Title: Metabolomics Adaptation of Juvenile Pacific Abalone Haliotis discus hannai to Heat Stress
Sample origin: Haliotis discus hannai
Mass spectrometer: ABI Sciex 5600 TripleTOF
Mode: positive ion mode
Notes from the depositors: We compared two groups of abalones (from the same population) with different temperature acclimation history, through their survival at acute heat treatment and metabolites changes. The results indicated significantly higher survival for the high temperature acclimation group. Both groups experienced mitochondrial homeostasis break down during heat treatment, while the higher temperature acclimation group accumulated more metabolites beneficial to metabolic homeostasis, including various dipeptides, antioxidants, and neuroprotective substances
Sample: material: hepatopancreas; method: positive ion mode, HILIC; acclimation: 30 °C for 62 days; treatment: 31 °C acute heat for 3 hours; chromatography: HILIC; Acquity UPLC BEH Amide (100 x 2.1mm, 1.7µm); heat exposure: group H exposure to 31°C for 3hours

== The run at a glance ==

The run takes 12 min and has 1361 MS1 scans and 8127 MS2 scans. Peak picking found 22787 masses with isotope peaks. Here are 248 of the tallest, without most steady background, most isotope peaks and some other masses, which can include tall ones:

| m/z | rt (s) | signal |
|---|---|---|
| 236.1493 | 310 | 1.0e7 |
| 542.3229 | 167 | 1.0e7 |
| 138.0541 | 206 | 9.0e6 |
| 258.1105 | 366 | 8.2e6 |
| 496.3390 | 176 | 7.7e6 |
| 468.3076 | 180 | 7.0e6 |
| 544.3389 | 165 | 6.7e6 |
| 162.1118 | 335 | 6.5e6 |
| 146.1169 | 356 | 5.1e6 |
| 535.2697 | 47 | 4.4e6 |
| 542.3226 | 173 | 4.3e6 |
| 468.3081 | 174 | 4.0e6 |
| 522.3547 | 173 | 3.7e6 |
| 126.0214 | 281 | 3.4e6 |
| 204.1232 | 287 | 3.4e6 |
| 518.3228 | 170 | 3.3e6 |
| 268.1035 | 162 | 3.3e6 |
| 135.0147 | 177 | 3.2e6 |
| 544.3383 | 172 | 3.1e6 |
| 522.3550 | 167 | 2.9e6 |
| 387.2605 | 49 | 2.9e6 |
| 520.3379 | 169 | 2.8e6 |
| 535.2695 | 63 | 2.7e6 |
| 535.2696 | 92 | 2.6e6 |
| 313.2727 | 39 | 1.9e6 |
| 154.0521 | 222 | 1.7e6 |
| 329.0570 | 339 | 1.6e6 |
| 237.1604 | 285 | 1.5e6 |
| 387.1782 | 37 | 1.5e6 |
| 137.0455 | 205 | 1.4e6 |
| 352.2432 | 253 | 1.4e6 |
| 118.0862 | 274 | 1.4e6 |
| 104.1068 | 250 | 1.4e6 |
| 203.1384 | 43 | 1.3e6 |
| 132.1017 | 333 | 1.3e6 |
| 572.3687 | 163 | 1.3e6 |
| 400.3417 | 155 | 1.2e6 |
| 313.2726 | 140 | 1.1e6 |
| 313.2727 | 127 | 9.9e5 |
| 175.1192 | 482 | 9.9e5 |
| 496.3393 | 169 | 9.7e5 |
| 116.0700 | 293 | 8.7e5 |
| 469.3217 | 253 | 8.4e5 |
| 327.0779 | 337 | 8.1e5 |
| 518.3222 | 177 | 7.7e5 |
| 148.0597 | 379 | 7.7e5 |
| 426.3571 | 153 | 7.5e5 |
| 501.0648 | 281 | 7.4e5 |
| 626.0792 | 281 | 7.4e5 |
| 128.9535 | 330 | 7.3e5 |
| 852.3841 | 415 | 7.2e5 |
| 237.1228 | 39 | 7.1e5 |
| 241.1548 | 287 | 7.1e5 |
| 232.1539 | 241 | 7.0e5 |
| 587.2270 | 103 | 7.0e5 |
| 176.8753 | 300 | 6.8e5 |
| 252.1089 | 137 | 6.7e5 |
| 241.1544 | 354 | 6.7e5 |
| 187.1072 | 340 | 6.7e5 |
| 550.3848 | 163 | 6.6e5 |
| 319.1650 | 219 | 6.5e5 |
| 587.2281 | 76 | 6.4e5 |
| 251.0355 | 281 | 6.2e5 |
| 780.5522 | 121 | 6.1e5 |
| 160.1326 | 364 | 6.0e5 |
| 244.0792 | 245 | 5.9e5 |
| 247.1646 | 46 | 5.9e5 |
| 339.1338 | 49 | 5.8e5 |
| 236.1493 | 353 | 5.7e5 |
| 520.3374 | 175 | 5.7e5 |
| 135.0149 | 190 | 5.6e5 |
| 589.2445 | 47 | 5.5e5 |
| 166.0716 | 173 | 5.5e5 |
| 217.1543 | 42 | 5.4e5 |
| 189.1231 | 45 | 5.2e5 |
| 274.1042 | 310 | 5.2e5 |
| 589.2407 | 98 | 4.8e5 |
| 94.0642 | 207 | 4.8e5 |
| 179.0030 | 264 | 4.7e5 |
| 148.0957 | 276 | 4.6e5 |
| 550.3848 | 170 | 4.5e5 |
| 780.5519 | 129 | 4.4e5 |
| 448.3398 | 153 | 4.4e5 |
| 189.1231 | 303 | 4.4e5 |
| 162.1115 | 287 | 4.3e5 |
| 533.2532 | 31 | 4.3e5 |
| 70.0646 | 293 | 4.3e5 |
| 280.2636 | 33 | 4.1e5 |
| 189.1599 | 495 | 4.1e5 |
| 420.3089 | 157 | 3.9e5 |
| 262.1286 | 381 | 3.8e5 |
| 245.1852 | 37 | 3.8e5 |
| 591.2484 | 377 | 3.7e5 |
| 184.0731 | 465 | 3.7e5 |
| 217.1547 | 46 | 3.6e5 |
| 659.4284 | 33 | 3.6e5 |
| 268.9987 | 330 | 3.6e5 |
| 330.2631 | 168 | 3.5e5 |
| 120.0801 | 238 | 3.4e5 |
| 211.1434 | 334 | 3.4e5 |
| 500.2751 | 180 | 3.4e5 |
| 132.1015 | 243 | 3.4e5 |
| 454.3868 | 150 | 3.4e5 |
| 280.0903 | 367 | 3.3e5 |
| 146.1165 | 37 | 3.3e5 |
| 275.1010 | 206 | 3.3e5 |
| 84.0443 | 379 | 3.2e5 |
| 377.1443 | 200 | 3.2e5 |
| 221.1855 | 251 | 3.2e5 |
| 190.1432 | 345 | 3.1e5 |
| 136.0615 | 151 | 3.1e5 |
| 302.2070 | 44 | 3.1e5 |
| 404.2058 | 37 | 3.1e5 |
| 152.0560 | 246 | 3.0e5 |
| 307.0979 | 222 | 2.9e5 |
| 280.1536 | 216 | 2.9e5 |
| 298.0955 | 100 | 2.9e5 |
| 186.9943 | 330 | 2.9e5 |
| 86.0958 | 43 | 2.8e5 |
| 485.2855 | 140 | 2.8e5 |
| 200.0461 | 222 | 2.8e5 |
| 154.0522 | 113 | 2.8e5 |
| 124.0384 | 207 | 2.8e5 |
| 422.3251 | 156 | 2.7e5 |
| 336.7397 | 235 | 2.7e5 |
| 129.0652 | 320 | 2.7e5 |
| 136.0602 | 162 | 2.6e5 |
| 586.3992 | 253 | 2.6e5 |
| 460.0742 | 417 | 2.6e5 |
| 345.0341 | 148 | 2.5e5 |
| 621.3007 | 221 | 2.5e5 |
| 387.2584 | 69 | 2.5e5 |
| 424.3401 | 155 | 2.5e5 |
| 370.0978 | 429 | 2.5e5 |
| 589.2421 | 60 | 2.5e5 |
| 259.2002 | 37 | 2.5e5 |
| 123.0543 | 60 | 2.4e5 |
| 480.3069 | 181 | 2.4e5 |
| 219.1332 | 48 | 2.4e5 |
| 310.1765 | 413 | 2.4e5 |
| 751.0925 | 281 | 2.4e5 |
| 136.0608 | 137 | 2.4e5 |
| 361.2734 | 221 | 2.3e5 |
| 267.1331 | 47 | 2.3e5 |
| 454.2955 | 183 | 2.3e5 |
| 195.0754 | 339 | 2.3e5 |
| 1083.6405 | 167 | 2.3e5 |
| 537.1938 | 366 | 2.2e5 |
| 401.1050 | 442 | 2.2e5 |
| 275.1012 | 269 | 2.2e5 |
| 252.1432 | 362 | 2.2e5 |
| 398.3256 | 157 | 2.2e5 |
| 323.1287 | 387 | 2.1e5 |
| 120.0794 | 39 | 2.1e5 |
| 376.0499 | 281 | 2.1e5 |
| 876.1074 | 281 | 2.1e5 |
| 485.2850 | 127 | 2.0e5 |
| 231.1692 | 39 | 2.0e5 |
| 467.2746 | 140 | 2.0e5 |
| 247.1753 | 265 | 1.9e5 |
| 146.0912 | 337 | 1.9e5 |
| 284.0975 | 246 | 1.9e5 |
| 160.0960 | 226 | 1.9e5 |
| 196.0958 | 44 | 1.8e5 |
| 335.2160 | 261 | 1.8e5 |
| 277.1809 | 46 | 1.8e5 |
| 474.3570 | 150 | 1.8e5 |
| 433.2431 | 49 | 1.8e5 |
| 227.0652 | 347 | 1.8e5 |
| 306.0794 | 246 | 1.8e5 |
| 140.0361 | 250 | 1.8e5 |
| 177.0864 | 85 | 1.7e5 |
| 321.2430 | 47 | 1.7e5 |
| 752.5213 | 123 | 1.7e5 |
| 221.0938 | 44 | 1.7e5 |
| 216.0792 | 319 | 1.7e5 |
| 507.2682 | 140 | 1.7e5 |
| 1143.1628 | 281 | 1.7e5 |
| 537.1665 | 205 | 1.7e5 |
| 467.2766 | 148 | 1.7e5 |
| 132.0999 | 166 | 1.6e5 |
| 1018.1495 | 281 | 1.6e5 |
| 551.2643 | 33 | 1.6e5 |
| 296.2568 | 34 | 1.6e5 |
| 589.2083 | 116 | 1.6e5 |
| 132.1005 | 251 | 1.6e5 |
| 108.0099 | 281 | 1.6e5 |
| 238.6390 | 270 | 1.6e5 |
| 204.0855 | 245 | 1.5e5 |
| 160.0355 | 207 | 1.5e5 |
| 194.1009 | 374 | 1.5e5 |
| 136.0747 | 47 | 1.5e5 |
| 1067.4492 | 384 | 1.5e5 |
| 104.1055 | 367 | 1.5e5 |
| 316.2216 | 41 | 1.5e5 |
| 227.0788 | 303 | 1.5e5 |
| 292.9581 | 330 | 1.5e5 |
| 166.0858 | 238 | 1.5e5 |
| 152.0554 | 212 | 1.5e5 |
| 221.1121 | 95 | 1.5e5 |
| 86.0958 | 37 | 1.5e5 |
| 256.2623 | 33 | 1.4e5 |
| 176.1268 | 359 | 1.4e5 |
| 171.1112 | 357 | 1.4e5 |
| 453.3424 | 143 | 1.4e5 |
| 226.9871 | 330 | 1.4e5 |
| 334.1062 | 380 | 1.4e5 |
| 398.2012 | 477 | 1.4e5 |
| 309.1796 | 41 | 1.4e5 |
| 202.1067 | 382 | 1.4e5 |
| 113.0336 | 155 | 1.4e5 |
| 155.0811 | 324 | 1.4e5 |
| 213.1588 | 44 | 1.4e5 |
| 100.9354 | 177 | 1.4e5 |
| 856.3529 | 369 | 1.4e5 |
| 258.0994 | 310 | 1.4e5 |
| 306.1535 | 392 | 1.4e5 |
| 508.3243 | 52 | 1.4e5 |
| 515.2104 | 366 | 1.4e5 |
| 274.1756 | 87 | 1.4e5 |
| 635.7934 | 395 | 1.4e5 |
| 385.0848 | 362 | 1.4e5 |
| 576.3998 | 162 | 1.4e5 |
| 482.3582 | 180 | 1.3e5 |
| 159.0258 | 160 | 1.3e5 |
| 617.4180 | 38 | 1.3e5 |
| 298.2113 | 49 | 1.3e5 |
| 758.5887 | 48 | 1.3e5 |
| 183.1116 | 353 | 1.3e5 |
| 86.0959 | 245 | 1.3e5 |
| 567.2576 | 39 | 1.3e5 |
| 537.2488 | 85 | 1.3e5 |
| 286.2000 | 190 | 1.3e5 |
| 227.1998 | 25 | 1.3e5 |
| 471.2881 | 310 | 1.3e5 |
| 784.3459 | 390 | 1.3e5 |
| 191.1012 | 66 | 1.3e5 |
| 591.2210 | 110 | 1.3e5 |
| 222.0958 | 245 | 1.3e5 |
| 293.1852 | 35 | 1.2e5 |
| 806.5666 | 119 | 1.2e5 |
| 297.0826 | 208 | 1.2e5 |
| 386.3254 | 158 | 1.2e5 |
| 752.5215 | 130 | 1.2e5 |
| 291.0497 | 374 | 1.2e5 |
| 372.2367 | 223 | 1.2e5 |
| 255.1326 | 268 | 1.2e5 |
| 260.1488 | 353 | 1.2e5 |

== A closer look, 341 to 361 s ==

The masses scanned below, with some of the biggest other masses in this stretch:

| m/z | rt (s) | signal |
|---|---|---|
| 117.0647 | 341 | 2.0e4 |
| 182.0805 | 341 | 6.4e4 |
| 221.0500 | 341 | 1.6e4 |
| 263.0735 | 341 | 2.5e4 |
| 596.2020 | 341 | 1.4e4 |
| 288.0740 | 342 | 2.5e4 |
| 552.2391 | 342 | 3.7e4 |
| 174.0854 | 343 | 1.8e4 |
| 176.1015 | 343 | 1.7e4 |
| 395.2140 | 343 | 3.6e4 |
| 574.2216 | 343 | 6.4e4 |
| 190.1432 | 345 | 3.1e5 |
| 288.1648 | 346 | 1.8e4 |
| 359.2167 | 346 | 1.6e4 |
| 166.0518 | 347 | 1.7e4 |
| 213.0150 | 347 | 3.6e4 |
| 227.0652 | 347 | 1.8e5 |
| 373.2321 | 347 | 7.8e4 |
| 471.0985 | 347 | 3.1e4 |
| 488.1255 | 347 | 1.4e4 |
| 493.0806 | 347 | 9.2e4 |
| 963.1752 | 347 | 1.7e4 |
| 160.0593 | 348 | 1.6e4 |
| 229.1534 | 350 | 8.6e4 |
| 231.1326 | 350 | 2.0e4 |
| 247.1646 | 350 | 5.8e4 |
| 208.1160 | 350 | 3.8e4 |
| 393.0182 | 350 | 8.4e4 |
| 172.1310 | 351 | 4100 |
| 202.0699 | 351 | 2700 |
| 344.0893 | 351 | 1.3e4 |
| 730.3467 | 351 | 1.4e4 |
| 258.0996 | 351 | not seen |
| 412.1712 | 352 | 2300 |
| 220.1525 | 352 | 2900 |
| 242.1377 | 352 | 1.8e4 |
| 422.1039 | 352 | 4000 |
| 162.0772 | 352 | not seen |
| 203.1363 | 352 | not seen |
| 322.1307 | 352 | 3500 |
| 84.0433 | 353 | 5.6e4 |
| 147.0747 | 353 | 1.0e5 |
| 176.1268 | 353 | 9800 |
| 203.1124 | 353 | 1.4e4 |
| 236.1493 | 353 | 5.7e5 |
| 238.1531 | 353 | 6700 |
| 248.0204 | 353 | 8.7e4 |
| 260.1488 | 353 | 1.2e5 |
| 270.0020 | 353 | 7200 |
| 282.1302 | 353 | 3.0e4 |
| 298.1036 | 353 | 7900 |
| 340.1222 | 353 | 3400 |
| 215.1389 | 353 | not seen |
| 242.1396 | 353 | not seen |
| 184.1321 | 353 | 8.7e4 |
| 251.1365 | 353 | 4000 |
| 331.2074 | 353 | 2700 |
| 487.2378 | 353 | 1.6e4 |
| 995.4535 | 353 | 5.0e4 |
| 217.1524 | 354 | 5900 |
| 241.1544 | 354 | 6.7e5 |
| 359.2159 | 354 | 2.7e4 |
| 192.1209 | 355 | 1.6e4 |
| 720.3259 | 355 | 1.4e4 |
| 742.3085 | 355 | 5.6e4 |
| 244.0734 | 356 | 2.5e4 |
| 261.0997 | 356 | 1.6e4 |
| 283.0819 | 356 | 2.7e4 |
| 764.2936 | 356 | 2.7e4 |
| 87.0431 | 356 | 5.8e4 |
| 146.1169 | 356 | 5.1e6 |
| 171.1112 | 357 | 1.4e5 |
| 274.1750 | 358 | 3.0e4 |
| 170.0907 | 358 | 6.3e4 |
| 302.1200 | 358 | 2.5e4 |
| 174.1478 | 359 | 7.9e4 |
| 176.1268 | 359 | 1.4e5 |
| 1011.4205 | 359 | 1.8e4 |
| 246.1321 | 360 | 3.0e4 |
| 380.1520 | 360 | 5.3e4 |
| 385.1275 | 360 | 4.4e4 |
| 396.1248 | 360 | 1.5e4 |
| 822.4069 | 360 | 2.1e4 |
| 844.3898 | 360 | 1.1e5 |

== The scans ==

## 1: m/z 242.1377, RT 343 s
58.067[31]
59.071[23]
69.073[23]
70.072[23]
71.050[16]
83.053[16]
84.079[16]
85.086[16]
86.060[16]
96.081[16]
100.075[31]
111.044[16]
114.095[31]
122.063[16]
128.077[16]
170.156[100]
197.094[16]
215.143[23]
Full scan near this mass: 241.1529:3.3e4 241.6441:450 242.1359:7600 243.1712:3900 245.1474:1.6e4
The ion is C12H20NO4+. This ion alone may not settle the call.
Peak formulas, by exact mass: 58.067 = C3H8N+; 71.050 = C4H7O+; 86.060 = C4H8NO+; 96.081 = C6H10N+; 100.075 = C5H10NO+; 111.044 = C6H7O2+; 170.156 = C10H20NO+ (loss of C2O3)

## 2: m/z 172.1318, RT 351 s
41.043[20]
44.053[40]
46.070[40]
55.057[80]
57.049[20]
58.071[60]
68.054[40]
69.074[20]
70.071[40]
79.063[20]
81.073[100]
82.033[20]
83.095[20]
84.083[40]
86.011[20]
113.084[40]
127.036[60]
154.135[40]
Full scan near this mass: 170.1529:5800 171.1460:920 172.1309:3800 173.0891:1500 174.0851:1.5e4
No annotation.

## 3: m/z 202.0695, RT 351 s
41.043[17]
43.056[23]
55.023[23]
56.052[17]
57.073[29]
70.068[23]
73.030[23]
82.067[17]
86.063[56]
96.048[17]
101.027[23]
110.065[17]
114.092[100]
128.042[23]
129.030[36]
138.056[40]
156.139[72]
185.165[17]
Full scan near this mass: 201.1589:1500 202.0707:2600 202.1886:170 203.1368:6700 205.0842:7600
Losses from the precursor: CH2O2 + H2O to 138.056, C5H7NO3 to 73.030. Small ions: 73.030 C3H5O2+.

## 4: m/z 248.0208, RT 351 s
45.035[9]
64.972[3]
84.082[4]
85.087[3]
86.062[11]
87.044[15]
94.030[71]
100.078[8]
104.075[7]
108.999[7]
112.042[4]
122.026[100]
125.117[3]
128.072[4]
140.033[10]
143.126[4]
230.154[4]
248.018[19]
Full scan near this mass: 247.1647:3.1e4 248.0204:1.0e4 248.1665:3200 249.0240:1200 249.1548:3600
Likely formula C8H9NO6S ([M+H]+, ion C8H10NO6S+). Likely class: Pyridines and derivatives.
Peak formulas, by exact mass: 45.035 = C2H5O+; 84.082 = C5H10N+; 86.062 = C4H8NO+; 87.044 = C4H7O2+; 94.030 = C5H4NO+; 122.026 = C6H4NO2+; 128.072 = C6H10NO2+
Structure candidates for C8H9NO6S [M+H]+, most likely first: 0.11 O=C(OCCS(=O)(=O)O)c1cccnc1O (in silico); 0.04 O=C(O)c1cccnc1OCCS(=O)(=O)O (in silico); 0.85 other

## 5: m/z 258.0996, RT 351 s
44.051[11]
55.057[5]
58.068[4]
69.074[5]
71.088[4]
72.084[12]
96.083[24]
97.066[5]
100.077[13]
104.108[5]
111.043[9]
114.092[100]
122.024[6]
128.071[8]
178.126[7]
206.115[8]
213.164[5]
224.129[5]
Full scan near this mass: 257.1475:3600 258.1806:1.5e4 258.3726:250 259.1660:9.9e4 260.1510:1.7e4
Small ions: 104.108 C5H14NO+, 96.083 C6H10N+, 44.051 C2H6N+. Ranked ion formulas (unconfirmed): C8H20NO6S+ 0.21; C11H17ClN3O2+ 0.11.

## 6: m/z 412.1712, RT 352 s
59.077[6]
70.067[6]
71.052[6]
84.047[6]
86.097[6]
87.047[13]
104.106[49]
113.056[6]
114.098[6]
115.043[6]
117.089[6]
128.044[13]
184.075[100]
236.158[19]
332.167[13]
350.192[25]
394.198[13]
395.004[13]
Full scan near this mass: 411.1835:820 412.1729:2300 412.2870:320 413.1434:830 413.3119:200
Small ions: 86.097 C5H12N+, 70.067 C4H8N+.

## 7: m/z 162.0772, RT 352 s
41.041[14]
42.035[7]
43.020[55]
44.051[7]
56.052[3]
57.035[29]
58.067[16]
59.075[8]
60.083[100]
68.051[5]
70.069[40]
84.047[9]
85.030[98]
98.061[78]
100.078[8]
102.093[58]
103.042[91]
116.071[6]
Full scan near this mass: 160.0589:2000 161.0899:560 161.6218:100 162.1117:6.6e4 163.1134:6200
Small ions: 116.071 C5H10NO2+, 85.030 C4H5O2+, 68.051 C4H6N+, 58.067 C3H8N+, 57.035 C3H5O+, 44.051 C2H6N+, 42.035 C2H4N+.

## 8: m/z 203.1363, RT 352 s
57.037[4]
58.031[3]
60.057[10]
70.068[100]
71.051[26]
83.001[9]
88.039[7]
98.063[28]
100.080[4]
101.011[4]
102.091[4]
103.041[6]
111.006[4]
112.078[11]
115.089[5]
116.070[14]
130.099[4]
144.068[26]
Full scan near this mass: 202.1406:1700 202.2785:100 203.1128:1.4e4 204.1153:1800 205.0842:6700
No annotation.

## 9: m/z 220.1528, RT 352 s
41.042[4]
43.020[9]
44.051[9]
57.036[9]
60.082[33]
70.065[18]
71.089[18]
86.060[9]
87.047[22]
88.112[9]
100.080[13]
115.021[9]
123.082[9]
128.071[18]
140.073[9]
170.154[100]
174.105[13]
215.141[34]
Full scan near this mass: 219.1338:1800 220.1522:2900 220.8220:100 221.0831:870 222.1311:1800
Best ion formula, uncertain: C10H22NO4+.

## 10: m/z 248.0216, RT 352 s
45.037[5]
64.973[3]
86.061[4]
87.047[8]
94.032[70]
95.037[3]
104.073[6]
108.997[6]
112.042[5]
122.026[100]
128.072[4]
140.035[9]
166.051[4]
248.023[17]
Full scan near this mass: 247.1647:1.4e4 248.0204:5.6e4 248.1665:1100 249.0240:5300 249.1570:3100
The ion is C8H10NO6S+. Likely class: Pyridines and derivatives.
Peak formulas, by exact mass: 86.061 = C4H8NO+; 108.997 = C2H5O3S+; 122.026 = C6H4NO2+; 128.072 = C6H10NO2+; 140.035 = C6H6NO3+; 248.023 = C8H10NO6S+ (precursor)

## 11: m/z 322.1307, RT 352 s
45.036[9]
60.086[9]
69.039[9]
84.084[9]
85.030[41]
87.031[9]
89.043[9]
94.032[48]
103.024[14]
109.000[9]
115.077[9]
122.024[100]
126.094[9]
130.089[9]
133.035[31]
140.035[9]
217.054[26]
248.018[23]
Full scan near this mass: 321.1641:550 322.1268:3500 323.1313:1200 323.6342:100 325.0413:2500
Small ions: 130.089 C6H12NO2+, 126.094 C7H12NO+, 85.030 C4H5O2+. Ranked ion formulas (unconfirmed): C13H24NO6S+ 0.39.

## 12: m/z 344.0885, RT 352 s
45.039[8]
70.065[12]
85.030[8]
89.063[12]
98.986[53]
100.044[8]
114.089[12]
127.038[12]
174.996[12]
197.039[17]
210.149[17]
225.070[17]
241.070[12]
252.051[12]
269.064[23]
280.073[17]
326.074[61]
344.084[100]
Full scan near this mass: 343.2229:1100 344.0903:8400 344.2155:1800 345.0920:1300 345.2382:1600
Small ions: 85.030 C4H5O2+, 70.065 C4H8N+. Possible markers: 70.065 (proline immonium).

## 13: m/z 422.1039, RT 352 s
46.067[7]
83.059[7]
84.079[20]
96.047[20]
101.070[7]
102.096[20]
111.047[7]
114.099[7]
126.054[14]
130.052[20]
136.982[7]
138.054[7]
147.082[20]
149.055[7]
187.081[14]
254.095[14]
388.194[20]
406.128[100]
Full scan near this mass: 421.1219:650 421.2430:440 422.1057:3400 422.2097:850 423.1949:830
Small ions: 101.070 C4H9N2O+, 46.067 C2H8N+.

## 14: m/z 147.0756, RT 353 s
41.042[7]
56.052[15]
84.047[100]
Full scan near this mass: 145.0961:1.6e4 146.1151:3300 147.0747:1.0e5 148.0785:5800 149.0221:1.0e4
The ion is C5H11N2O3+. This scan alone may not settle the call. Some main peaks are unassigned, so the spectrum may be mixed.

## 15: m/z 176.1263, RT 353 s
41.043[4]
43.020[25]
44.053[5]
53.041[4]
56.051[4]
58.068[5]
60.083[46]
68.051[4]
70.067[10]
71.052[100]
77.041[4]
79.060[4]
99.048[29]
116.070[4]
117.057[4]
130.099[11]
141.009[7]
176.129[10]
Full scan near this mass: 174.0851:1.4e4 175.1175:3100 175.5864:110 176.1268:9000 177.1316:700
Best ion formula, uncertain: C8H18NO3+. Some main peaks are unassigned, so the spectrum may be mixed.

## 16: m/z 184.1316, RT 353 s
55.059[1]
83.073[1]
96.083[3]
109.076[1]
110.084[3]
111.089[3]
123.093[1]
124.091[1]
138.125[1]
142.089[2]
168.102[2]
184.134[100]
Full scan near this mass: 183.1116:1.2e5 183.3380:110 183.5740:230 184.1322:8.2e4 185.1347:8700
Small ions: 123.093 C7H11N2+.

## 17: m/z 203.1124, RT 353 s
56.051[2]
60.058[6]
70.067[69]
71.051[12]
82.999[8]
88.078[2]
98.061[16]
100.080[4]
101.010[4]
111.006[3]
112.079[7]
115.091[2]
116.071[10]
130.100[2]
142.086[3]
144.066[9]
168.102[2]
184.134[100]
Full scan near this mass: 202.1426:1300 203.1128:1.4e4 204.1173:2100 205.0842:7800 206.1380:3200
Best ion formula, uncertain: C7H15N4O3+. Likely class: Carboxylic acids and derivatives.
Peak formulas, by exact mass: 70.067 = C4H8N+; 71.051 = C4H7O+; 98.061 = C5H8NO+; 116.071 = C5H10NO2+ (loss of C2H5N3O); 144.066 = C6H10NO3+ (loss of CH5N3)

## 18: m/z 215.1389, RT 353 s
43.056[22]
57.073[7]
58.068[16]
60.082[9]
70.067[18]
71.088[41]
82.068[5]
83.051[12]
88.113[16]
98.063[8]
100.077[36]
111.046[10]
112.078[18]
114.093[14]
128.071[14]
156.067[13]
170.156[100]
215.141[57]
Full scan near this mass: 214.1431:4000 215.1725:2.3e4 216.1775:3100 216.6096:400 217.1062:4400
Best ion formula, uncertain: C10H19N2O3+.

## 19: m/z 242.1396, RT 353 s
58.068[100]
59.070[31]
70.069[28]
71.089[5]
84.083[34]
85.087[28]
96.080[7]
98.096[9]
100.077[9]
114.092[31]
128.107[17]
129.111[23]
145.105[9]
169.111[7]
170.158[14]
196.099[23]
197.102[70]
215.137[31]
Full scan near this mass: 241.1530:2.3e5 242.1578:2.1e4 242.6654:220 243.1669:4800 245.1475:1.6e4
Losses from the precursor: C2H6O to 196.099. Small ions: 98.096 C6H12N+, 84.083 C5H10N+. Possible markers: 84.083 (lysine or pipecolate immonium).

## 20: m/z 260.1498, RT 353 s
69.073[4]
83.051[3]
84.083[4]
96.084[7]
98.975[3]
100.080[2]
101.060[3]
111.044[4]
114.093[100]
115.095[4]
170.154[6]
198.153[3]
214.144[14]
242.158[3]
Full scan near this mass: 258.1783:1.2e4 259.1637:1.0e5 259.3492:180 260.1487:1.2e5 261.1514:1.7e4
Best ion formula, uncertain: C12H22NO5+.
Peak formulas, by exact mass: 114.093 = C6H12NO+; 170.154 = C10H20NO+ (loss of C2H2O4); 214.144 = C11H20NO3+ (loss of CH2O2)

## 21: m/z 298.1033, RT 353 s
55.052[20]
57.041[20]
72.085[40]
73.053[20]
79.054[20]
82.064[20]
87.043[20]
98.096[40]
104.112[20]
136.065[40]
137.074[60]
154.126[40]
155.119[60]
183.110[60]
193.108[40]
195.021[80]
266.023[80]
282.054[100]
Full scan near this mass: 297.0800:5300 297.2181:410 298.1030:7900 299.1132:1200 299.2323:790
Elutes with scan 20, and together they fit one molecule, C12H21NO5, as [M+H]+ there and [M+K]+ here. Without that clue: Small ions: 98.096 C6H12N+.

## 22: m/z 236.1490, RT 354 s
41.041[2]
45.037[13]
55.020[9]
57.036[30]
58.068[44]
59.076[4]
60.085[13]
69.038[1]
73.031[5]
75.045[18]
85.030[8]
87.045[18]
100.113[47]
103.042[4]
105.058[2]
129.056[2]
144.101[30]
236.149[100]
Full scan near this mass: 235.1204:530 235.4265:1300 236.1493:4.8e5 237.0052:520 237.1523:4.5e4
Small ions: 100.113 C6H14N+, 87.045 C4H7O2+, 75.045 C3H7O2+.

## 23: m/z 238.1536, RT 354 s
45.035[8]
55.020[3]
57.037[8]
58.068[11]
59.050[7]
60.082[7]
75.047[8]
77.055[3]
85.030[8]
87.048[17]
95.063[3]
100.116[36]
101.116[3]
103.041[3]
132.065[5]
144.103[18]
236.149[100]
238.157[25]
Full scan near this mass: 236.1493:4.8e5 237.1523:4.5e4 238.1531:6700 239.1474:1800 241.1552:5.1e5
Small ions: 85.030 C4H5O2+, 60.082 C3H10N+, 59.050 C3H7O+, 45.035 C2H5O+.

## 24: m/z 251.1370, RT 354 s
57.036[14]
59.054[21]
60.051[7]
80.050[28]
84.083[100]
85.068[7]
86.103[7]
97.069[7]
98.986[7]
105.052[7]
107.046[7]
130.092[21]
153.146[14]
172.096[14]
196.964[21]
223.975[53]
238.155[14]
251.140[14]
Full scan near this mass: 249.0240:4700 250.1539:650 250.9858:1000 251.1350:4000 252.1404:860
Best ion formula, uncertain: C11H20N2NaO3+. This ion alone may not settle the call. Some main peaks are unassigned, so the spectrum may be mixed.

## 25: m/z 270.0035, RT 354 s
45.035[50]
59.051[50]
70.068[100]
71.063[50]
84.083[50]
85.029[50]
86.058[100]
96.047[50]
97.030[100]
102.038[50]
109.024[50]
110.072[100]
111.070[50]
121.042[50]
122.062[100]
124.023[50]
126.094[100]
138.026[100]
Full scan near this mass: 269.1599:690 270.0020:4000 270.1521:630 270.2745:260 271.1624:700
Comes out with scan 4, and together they fit one molecule, C8H9NO6S, as [M+H]+ there and [M+Na]+ here. The ion is then C8H9NNaO6S+.

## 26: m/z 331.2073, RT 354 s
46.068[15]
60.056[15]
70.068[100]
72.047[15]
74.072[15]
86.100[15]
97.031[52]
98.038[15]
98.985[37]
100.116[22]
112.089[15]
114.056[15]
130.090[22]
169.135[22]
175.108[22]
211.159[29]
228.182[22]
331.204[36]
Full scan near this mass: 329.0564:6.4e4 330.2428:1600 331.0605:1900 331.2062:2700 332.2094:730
Small ions: 114.056 C5H8NO2+, 74.072 C2H8N3+.

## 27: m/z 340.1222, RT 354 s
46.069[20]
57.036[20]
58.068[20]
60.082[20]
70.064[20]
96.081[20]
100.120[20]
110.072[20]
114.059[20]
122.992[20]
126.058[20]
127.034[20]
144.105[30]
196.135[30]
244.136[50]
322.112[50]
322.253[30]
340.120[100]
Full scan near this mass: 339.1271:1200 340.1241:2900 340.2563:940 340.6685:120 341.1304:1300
Small ions: 126.058 C6H8NO2+, 70.064 C4H8N+, 60.082 C3H10N+. Possible markers: 70.064 (proline immonium). Ranked ion formulas (unconfirmed): C16H22NO5S+ 0.15.

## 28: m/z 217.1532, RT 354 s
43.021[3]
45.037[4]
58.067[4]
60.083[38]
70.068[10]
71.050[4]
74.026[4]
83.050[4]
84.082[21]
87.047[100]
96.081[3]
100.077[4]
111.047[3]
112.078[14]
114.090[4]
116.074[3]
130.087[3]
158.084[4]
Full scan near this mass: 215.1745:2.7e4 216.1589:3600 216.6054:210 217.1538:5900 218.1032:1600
Likely formula C10H20N2O3 ([M+H]+, ion C10H21N2O3+). Some main peaks are unassigned, so the spectrum may be mixed.

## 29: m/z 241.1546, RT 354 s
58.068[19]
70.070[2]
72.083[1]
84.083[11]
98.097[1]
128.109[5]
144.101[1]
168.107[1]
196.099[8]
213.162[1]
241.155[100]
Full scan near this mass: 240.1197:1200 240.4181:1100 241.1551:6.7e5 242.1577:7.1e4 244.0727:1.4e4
The ion is C12H21N2O3+. Likely class: Carboxylic acids and derivatives.
Peak formulas, by exact mass: 84.083 = C5H10N+; 98.097 = C6H12N+; 128.109 = C7H14NO+; 196.099 = C10H14NO3+ (loss of C2H7N); 241.155 = C12H21N2O3+ (precursor)

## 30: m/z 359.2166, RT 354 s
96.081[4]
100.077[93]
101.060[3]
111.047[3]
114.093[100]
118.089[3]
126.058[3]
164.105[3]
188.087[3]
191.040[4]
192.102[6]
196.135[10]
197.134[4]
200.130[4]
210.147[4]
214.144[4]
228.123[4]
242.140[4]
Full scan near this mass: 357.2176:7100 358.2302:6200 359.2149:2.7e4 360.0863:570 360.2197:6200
Likely formula C17H30N2O6 ([M+H]+, ion C17H31N2O6+). Likely class: Carboxylic acids and derivatives.
Peak formulas, by exact mass: 100.077 = C5H10NO+; 114.093 = C6H12NO+; 196.135 = C11H18NO2+; 197.134 = C15H17+; 214.144 = C11H20NO3+; 242.140 = C12H20NO4+
Structure candidates for C17H30N2O6 [M+H]+, most likely first: 0.15 O=C(O)CCCCCNC(=O)CCCCC(=O)NCCCCC(=O)O (in silico); 0.85 other

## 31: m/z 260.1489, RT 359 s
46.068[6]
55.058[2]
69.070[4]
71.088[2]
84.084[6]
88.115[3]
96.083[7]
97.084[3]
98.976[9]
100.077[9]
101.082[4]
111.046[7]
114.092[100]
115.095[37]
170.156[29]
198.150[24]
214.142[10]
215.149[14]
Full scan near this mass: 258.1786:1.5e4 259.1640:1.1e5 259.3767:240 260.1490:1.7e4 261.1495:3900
Best ion formula, uncertain: C12H22NO5+.
Peak formulas, by exact mass: 69.070 = C5H9+; 96.083 = C6H10N+; 100.077 = C5H10NO+; 111.046 = C6H7O2+; 114.092 = C6H12NO+; 170.156 = C10H20NO+ (loss of C2H2O4); 198.150 = C11H20NO2+ (loss of CH2O3)

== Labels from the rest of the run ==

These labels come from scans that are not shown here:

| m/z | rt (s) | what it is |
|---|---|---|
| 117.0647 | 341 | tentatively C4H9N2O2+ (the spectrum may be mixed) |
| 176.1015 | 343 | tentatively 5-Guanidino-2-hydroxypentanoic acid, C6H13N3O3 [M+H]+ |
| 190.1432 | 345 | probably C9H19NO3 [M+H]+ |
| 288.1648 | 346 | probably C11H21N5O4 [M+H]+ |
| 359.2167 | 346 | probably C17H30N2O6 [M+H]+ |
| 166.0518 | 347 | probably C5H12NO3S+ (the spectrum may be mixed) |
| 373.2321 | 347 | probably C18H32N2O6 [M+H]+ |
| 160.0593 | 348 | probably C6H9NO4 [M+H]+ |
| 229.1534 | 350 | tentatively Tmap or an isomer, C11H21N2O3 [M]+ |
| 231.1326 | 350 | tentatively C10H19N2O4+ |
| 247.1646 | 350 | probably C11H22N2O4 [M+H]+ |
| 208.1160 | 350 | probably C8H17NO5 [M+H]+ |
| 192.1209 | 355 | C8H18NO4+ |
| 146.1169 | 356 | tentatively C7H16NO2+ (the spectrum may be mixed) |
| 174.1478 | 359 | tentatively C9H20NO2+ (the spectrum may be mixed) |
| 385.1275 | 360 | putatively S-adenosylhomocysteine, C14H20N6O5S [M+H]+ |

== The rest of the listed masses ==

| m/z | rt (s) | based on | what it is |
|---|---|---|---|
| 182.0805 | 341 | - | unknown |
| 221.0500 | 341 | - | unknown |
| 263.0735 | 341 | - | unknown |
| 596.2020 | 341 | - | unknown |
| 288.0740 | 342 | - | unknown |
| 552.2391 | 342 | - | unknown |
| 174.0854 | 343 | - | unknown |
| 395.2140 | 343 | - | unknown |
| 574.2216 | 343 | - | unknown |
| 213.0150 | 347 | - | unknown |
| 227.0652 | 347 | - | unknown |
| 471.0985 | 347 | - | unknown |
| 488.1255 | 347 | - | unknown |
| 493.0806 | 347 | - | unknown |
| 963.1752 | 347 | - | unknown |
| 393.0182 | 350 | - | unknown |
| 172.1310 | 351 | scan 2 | unknown |
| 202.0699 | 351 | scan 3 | unknown |
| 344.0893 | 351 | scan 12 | unknown |
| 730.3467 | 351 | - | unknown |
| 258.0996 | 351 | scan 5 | unknown |
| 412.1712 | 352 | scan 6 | unknown |
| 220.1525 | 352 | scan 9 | tentatively C10H22NO4+ |
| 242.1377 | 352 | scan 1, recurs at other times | probably C12H20NO4+ (perhaps background, or a peak's tail) |
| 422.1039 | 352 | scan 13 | unknown |
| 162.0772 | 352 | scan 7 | unknown |
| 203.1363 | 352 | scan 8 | unknown |
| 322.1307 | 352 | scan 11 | unknown |
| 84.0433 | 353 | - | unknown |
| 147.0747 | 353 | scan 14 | probably C5H11N2O3+ (the spectrum may be mixed) |
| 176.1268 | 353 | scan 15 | tentatively C8H18NO3+ (the spectrum may be mixed) |
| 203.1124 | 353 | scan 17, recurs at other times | tentatively C7H15N4O3+ (perhaps background, or a peak's tail) |
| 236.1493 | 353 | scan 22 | unknown |
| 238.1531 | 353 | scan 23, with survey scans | probably an isotope peak of 236.1493 |
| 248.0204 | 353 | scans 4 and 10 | probably C8H9NO6S [M+H]+ |
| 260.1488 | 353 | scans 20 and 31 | tentatively C12H22NO5+, which with 282.1302 and 298.1036 fits [M+H]+ of C12H21NO5 |
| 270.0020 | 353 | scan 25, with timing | probably [M+Na]+ of the molecule that gives 248.0204 (C8H9NO6S) |
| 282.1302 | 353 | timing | probably [M+Na]+ of the molecule that gives 260.1488 (tentatively C12H21NO5) |
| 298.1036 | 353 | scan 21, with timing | probably [M+K]+ of the molecule that gives 260.1488 (tentatively C12H21NO5) |
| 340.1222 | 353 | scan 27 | unknown |
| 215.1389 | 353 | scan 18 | tentatively C10H19N2O3+ (not in the survey scan, so doubtful) |
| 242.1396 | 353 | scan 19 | unknown |
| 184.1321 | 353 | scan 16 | unknown |
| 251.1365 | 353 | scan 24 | tentatively C11H20N2NaO3+ (the spectrum may be mixed) |
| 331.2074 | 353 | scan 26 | unknown |
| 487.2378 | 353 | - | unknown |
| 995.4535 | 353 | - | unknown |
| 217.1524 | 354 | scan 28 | probably C10H20N2O3 [M+H]+ (the spectrum may be mixed) |
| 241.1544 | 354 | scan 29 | C12H21N2O3+ |
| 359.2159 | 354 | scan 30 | probably C17H30N2O6 [M+H]+ |
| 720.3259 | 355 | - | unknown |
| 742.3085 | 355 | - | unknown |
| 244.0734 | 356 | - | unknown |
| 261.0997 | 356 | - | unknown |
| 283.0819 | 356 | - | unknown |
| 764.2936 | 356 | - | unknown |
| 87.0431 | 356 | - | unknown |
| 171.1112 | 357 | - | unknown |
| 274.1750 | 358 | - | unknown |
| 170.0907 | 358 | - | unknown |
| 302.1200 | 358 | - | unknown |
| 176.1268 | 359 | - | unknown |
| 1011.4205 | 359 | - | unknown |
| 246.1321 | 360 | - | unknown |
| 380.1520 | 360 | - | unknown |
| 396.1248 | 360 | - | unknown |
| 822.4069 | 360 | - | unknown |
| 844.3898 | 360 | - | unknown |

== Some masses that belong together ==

- At 353 s, 2 masses probably come from one molecule, C8H9NO6S: 248.0204 [M+H]+ and 270.0020 [M+Na]+.
- At 353 s, 3 masses probably come from one molecule, C12H21NO5: 260.1488 [M+H]+, 282.1302 [M+Na]+ and 298.1036 [M+K]+.